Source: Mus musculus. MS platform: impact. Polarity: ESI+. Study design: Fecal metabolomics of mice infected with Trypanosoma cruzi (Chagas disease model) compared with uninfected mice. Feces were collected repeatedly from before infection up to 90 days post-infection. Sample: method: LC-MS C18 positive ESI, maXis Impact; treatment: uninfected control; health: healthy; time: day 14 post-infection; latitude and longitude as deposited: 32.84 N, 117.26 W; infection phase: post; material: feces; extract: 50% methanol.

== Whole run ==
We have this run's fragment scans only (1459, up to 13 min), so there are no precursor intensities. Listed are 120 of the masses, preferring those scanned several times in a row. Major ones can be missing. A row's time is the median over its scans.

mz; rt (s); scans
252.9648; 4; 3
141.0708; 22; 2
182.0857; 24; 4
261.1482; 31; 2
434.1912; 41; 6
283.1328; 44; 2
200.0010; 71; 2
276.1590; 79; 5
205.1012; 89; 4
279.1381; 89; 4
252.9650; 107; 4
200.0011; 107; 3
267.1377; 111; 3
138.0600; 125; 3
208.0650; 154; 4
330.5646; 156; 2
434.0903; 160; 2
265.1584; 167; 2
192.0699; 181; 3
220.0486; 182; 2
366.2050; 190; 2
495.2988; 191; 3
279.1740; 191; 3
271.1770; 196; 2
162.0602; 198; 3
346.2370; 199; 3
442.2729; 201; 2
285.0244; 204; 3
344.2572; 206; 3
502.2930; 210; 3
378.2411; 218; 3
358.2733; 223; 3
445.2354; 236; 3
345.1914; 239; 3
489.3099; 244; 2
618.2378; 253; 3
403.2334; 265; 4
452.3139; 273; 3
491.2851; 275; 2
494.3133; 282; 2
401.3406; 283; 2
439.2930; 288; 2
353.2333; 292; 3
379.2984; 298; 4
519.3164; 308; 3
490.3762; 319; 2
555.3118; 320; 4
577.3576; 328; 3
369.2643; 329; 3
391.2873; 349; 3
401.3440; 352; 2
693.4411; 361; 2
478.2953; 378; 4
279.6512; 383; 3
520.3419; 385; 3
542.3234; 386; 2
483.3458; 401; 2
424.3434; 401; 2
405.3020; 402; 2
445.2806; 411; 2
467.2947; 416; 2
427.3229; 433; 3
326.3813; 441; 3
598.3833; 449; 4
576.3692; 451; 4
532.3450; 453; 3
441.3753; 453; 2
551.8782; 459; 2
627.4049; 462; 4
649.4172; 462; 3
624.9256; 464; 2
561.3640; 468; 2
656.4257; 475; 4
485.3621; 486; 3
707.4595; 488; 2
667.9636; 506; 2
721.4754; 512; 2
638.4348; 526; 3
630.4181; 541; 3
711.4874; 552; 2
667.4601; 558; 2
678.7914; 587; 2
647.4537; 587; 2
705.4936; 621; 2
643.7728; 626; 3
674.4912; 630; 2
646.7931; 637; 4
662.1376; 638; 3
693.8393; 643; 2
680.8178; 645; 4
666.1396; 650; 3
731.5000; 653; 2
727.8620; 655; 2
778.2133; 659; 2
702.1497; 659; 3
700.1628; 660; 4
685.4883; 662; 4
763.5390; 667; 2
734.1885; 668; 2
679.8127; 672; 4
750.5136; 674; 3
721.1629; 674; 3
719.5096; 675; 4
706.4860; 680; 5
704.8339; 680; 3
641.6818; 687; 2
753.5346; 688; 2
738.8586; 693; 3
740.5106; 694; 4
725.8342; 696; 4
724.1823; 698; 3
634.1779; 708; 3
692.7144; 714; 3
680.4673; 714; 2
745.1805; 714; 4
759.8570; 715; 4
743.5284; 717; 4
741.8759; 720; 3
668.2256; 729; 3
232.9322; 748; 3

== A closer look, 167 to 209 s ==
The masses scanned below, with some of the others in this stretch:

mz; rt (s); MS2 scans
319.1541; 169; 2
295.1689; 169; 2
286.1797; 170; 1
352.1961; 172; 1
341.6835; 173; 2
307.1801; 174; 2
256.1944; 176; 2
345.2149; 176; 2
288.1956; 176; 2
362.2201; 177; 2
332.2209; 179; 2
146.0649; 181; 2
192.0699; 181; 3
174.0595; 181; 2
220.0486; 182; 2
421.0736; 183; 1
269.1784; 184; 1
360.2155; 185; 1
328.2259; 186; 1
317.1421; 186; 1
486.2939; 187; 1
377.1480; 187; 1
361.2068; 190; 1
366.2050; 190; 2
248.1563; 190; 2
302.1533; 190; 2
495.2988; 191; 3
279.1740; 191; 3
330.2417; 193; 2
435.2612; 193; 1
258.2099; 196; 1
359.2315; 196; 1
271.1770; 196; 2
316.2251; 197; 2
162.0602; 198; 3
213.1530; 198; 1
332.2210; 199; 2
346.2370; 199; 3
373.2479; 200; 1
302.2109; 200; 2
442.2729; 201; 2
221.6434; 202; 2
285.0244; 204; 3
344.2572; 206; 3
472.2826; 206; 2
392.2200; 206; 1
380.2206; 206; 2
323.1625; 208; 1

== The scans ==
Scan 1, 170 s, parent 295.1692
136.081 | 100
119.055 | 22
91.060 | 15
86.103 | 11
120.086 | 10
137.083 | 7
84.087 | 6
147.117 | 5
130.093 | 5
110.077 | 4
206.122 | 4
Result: Best ion formula, uncertain: C15H23N2O4+. A better scan would help confirm this. Much of the strong signal is not assigned to this ion.

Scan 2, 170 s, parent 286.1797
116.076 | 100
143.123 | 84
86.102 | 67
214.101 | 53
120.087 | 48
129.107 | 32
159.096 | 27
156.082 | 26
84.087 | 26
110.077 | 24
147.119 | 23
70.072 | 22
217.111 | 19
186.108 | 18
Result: Assigned ions: 156.082 C11H10N+, 147.119 C11H15+. Ion C13H24N3O4+, likely [M+H]+ of C13H23N3O4; structure open. Much of the strong signal is not assigned to this ion.

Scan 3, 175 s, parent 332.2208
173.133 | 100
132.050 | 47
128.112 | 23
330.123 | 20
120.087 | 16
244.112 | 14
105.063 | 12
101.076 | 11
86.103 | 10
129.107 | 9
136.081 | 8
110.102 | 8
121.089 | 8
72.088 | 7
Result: Ion C15H30N3O5+, likely [M+H]+ of C15H29N3O5; structure open. Much of the strong signal is not assigned to this ion.

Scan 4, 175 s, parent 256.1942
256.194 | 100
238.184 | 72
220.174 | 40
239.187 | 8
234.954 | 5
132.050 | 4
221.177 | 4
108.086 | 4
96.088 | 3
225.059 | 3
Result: Best ion formula, uncertain: C14H26NO3+. A better scan would help confirm this.

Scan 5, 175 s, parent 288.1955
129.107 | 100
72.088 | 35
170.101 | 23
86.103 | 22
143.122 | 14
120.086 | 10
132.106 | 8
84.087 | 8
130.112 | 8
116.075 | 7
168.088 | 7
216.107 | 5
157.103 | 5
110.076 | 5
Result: The ion is C13H26N3O4+. A better scan would help confirm this. Much of the strong signal is not assigned to this ion.

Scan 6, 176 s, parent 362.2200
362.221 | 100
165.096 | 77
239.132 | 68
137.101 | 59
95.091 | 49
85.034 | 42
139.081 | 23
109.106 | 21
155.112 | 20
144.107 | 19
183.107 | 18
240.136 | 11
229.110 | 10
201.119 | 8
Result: Best ion formula, uncertain: C17H32NO7+. Much of the strong signal is not assigned to this ion.

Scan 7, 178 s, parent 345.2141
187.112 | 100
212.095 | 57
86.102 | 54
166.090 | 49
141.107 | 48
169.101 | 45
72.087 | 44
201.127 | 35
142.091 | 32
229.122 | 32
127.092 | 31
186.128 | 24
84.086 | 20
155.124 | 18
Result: Assigned product ions: 187.112 C13H15O+, 169.101 C13H13+. Ion C15H29N4O5+, likely [M+H]+ of C15H28N4O5; structure open.

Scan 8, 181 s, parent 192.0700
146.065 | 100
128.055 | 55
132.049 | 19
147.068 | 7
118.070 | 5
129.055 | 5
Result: Peaks explained: 146.065 C6H12NOS+, 128.055 C6H10NS+. [M+H]+ of C7H13NO3S; best candidate, uncertain: N-acetyl-dl-methionine, CSCCC(NC(C)=O)C(=O)O. Confidence 0.52. Likely class: Carboxylic acids and derivatives.
Structure candidates for C7H13NO3S [M+H]+, most likely first:
N-acetyl-dl-methionine, CSCCC(NC(C)=O)C(=O)O 52%
CC(=O)CNC(CCS)C(=O)O 5%
not listed 43%

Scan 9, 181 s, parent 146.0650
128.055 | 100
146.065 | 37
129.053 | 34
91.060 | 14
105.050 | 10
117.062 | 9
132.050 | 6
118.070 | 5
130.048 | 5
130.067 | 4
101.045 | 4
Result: Ion C6H12NOS+, likely [M+H]+ of C6H11NOS; structure open. A better scan would help confirm this. Confidence 0.75.

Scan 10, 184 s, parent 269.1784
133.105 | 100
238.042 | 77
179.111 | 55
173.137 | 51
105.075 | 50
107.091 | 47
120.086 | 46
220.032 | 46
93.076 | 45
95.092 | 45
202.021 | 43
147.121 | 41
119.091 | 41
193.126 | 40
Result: Best ion formula, uncertain: C15H25O4+. A better scan would help confirm this. Much of the strong signal is not assigned to this ion.

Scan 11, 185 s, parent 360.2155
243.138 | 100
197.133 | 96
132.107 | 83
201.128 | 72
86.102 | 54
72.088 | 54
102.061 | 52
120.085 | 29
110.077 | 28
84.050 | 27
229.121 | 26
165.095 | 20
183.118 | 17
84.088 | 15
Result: Assigned product ions: 229.121 C10H17N2O4+, 201.128 C14H17O+, 197.133 C15H17+, 183.118 C14H15+. Ion C16H30N3O6+, likely [M+H]+ of C16H29N3O6; structure open. Much of the strong signal is not assigned to this ion.

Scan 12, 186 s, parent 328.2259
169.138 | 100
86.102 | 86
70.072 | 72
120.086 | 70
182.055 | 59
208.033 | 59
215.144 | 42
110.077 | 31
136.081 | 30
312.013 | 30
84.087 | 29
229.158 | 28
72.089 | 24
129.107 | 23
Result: Best ion formula, uncertain: C16H30N3O4+. A better scan would help confirm this. Much of the strong signal is not assigned to this ion.

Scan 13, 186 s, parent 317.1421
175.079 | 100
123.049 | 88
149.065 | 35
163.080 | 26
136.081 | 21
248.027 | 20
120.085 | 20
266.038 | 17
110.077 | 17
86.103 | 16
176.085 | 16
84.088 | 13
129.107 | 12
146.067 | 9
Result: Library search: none. Formula: undetermined.

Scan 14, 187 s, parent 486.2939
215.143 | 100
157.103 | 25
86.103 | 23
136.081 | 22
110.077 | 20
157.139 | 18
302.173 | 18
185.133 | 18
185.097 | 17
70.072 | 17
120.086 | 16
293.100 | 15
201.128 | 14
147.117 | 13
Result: Ion C22H40N5O7+, likely [M+H]+ of C22H39N5O7; structure open. Confidence 0.80. Likely class: Polypeptides. A better scan would help confirm this.

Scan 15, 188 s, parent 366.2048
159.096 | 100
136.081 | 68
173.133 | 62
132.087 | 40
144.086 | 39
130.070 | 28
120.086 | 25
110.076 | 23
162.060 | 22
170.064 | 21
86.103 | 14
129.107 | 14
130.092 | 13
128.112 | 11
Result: Best ion formula, uncertain: C18H28N3O5+.

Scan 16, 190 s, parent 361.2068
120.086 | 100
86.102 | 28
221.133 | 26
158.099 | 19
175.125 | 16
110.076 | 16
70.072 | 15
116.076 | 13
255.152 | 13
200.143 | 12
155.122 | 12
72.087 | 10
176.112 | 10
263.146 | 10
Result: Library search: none. Formula: undetermined.

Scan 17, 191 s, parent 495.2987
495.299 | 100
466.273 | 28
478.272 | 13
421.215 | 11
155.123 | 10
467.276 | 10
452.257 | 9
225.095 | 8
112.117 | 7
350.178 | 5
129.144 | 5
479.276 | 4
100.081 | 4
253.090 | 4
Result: Fragment formulas: 478.272 C28H36N3O4+, 466.273 C27H36N3O4+, 452.257 C26H34N3O4+, 421.215 C25H29N2O4+, 350.178 C22H24NO3+. Ion C28H39N4O4+, likely [M+H]+ of C28H38N4O4; structure open. Confidence 0.77. Likely class: Macrolactams.
Structure candidates for C28H38N4O4 [M+H]+, most likely first:
O=C1CC2NCCCNCCCCN(CCCN1)C(=O)CCc1ccc(O)c(c1)Oc1ccc2cc1 (in silico) 17%
not listed 83%

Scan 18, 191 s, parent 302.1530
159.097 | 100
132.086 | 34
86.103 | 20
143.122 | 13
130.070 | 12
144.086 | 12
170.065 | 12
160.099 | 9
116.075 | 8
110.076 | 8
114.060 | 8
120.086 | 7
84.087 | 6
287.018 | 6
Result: Best ion formula, uncertain: C16H20N3O3+. A better scan would help confirm this. Much of the strong signal is not assigned to this ion.

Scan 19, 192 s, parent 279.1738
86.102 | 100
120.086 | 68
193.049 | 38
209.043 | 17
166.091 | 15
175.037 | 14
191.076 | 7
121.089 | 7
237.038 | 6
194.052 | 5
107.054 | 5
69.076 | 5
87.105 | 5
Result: Best ion formula, uncertain: C15H23N2O3+. A better scan would help confirm this. Much of the strong signal is not assigned to this ion.

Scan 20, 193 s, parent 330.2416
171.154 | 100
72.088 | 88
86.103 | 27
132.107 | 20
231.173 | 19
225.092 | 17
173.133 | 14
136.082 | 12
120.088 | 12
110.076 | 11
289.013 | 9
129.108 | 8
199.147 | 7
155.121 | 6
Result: Peaks explained: 231.173 C11H23N2O3+, 199.147 C10H19N2O2+, 173.133 C13H17+. Best ion formula, uncertain: C16H32N3O4+. Much of the strong signal is not assigned to this ion.

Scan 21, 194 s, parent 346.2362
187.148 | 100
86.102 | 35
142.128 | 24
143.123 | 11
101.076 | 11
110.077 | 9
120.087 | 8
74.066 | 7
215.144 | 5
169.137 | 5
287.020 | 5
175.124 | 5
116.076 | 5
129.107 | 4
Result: Best ion formula, uncertain: C16H32N3O5+. A better scan would help confirm this. Confidence 0.71.

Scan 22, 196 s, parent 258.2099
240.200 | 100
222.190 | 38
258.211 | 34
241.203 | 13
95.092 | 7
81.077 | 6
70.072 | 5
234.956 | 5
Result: Best ion formula, uncertain: C14H28NO3+. A better scan would help confirm this.

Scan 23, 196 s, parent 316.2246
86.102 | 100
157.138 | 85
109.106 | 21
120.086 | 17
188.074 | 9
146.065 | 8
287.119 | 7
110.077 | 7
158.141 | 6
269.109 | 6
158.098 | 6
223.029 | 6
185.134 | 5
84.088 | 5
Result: Assigned product ions: 185.134 C14H17+, 158.098 C11H12N+. Ion C15H30N3O4+, likely [M+H]+ of C15H29N3O4; structure open. Much of the strong signal is not assigned to this ion.

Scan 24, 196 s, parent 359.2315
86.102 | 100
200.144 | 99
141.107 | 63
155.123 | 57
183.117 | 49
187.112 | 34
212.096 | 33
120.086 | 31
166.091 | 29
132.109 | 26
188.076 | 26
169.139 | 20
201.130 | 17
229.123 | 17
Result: Best ion formula, uncertain: C16H31N4O5+. A better scan would help confirm this. Much of the strong signal is not assigned to this ion.

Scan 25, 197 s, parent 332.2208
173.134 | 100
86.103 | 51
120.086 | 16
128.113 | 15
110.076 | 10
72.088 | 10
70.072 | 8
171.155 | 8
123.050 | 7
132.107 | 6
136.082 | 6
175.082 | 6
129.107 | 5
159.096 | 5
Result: Best ion formula, uncertain: C15H30N3O5+. Confidence 0.68.
Structure candidates for C15H29N3O5 [M+H]+, most likely first:
Ser-Leu-Leu, CC(C)CC(NC(=O)C(CC(C)C)NC(=O)C(N)CO)C(=O)O 15%
Ser-Ile-Ile, CCC(C)C(NC(=O)C(NC(=O)C(N)CO)C(C)CC)C(=O)O 4%
Thr-Val-Leu, CC(C)CC(NC(=O)C(NC(=O)C(N)C(C)O)C(C)C)C(=O)O 4%
Ser-Ile-Leu, CCC(C)C(NC(=O)C(N)CO)C(=O)NC(CC(C)C)C(=O)O 4%
Ser-Leu-Ile, CCC(C)C(NC(=O)C(CC(C)C)NC(=O)C(N)CO)C(=O)O 3%
not listed 70%

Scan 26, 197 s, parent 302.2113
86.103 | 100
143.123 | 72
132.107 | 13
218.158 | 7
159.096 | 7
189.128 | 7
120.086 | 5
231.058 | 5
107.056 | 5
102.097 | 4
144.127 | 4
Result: Best ion formula, uncertain: C14H28N3O4+. Much of the strong signal is not assigned to this ion.

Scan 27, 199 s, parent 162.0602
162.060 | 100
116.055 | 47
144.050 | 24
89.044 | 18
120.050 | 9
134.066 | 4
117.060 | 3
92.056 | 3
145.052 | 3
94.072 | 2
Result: Ion C6H12NO2S+, likely [M+H]+ of C6H11NO2S; structure open. A better scan would help confirm this. Confidence 0.73.

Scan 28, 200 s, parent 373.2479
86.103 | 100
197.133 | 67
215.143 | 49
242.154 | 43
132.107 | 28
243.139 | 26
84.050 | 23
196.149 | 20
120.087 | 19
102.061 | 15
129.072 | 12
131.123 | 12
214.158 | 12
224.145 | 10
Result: Peaks explained: 242.154 C16H20NO+, 224.145 C16H18N+, 215.143 C15H19O+, 197.133 C15H17+, 129.072 C10H9+. Ion C17H33N4O5+, likely [M+H]+ of C17H32N4O5; structure open. Confidence 0.89.

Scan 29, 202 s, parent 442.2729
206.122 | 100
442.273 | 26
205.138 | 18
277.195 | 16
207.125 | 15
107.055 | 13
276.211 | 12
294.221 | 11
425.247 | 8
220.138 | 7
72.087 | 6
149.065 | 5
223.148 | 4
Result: Fragments: 425.247 C25H33N2O4+, 223.148 C17H19+. Ion C25H36N3O4+, likely [M+H]+ of C25H35N3O4; structure open. Much of the strong signal is not assigned to this ion.

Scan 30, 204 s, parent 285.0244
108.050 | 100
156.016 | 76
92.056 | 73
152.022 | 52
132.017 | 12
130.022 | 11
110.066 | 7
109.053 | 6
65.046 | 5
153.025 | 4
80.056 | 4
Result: Best ion formula, uncertain: C10H10ClN4O2S+. Much of the strong signal is not assigned to this ion.

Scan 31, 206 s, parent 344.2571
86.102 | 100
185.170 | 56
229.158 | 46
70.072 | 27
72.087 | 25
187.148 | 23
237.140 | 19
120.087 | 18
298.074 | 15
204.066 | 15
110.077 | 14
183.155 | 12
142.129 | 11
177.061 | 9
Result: Fragment formulas: 229.158 C11H21N2O3+, 187.148 C14H19+. Ion C17H34N3O4+, likely [M+H]+ of C17H33N3O4; structure open. Much of the strong signal is not assigned to this ion.

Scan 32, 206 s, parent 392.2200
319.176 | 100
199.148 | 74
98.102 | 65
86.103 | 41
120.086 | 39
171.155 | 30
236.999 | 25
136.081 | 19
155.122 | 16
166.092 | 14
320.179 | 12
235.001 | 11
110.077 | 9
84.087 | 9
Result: Best ion formula, uncertain: C20H30N3O5+. A better scan would help confirm this.

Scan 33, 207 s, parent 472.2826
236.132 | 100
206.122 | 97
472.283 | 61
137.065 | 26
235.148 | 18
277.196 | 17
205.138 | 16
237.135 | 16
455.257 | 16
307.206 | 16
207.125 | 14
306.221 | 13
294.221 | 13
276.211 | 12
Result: Fragment formulas: 455.257 C26H35N2O5+, 277.196 C21H25+, 235.148 C18H19+. Best ion formula, uncertain: C26H38N3O5+. Confidence 0.64.
Structure candidates for C26H37N3O5 [M+H]+, most likely first:
COc1cc(CCC(=O)NCCCN(CCCCN)C(=O)CCc2ccc(O)cc2)ccc1O (in silico) 7%
COc1cc(CCC(=O)NCCCCNCCCNC(=O)CCc2ccc(O)cc2)ccc1O (in silico) 3%
not listed 90%

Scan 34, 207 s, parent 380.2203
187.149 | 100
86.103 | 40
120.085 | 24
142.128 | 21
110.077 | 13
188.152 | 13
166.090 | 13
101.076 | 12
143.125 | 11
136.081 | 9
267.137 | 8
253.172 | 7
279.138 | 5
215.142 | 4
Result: Assigned product ions: 267.137 C13H19N2O4+, 253.172 C17H21N2+, 215.142 C10H19N2O3+, 187.149 C14H19+. Ion C19H30N3O5+, likely [M+H]+ of C19H29N3O5; structure open. Much of the strong signal is not assigned to this ion.

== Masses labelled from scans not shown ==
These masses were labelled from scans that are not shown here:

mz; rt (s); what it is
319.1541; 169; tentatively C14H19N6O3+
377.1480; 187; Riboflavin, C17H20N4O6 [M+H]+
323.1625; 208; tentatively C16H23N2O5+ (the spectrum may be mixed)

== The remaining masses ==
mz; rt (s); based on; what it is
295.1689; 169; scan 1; tentatively C15H23N2O4+ (the spectrum may be mixed)
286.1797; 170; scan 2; probably C13H23N3O4 [M+H]+ (the spectrum may be mixed)
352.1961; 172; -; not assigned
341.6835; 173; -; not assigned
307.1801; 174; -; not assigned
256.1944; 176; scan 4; tentatively C14H26NO3+
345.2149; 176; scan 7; probably C15H28N4O5 [M+H]+
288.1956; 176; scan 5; probably C13H26N3O4+ (the spectrum may be mixed)
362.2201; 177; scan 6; tentatively C17H32NO7+ (the spectrum may be mixed)
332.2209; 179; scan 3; probably C15H29N3O5 [M+H]+ (the spectrum may be mixed)
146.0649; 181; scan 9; probably C6H11NOS [M+H]+
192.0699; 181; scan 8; tentatively N-acetyl-dl-methionine, C7H13NO3S [M+H]+
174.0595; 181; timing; probably [M+H-H2O]+ of the molecule that gives 192.0699 (tentatively N-acetyl-dl-methionine)
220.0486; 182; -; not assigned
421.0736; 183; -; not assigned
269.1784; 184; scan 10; tentatively C15H25O4+ (the spectrum may be mixed)
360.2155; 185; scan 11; probably C16H29N3O6 [M+H]+ (the spectrum may be mixed)
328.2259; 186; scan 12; tentatively C16H30N3O4+ (the spectrum may be mixed)
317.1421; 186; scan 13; not assigned
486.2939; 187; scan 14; probably C22H39N5O7 [M+H]+
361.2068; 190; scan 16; not assigned
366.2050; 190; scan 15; tentatively C18H28N3O5+
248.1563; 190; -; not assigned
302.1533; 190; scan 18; tentatively C16H20N3O3+ (the spectrum may be mixed)
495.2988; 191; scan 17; probably C28H38N4O4 [M+H]+
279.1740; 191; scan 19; tentatively C15H23N2O3+ (the spectrum may be mixed)
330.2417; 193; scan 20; tentatively C16H32N3O4+ (the spectrum may be mixed)
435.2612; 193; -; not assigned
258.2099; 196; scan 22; tentatively C14H28NO3+
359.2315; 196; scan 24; tentatively C16H31N4O5+ (the spectrum may be mixed)
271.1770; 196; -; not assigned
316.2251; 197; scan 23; probably C15H29N3O4 [M+H]+ (the spectrum may be mixed)
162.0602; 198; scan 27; probably C6H11NO2S [M+H]+
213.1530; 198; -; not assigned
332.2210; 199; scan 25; tentatively C15H30N3O5+
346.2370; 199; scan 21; tentatively C16H32N3O5+
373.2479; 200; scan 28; probably C17H32N4O5 [M+H]+
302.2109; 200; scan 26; tentatively C14H28N3O4+ (the spectrum may be mixed)
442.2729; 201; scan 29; probably C25H35N3O4 [M+H]+ (the spectrum may be mixed)
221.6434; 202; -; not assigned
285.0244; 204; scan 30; tentatively C10H10ClN4O2S+ (the spectrum may be mixed)
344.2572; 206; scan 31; probably C17H33N3O4 [M+H]+ (the spectrum may be mixed)
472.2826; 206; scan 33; tentatively C26H38N3O5+
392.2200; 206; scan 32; tentatively C20H30N3O5+
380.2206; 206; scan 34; probably C19H29N3O5 [M+H]+ (the spectrum may be mixed)

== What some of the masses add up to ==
- At 181 s, 2 masses probably come from one molecule, tentatively N-acetyl-dl-methionine (C7H13NO3S): 192.0699 [M+H]+ and 174.0595 [M+H-H2O]+.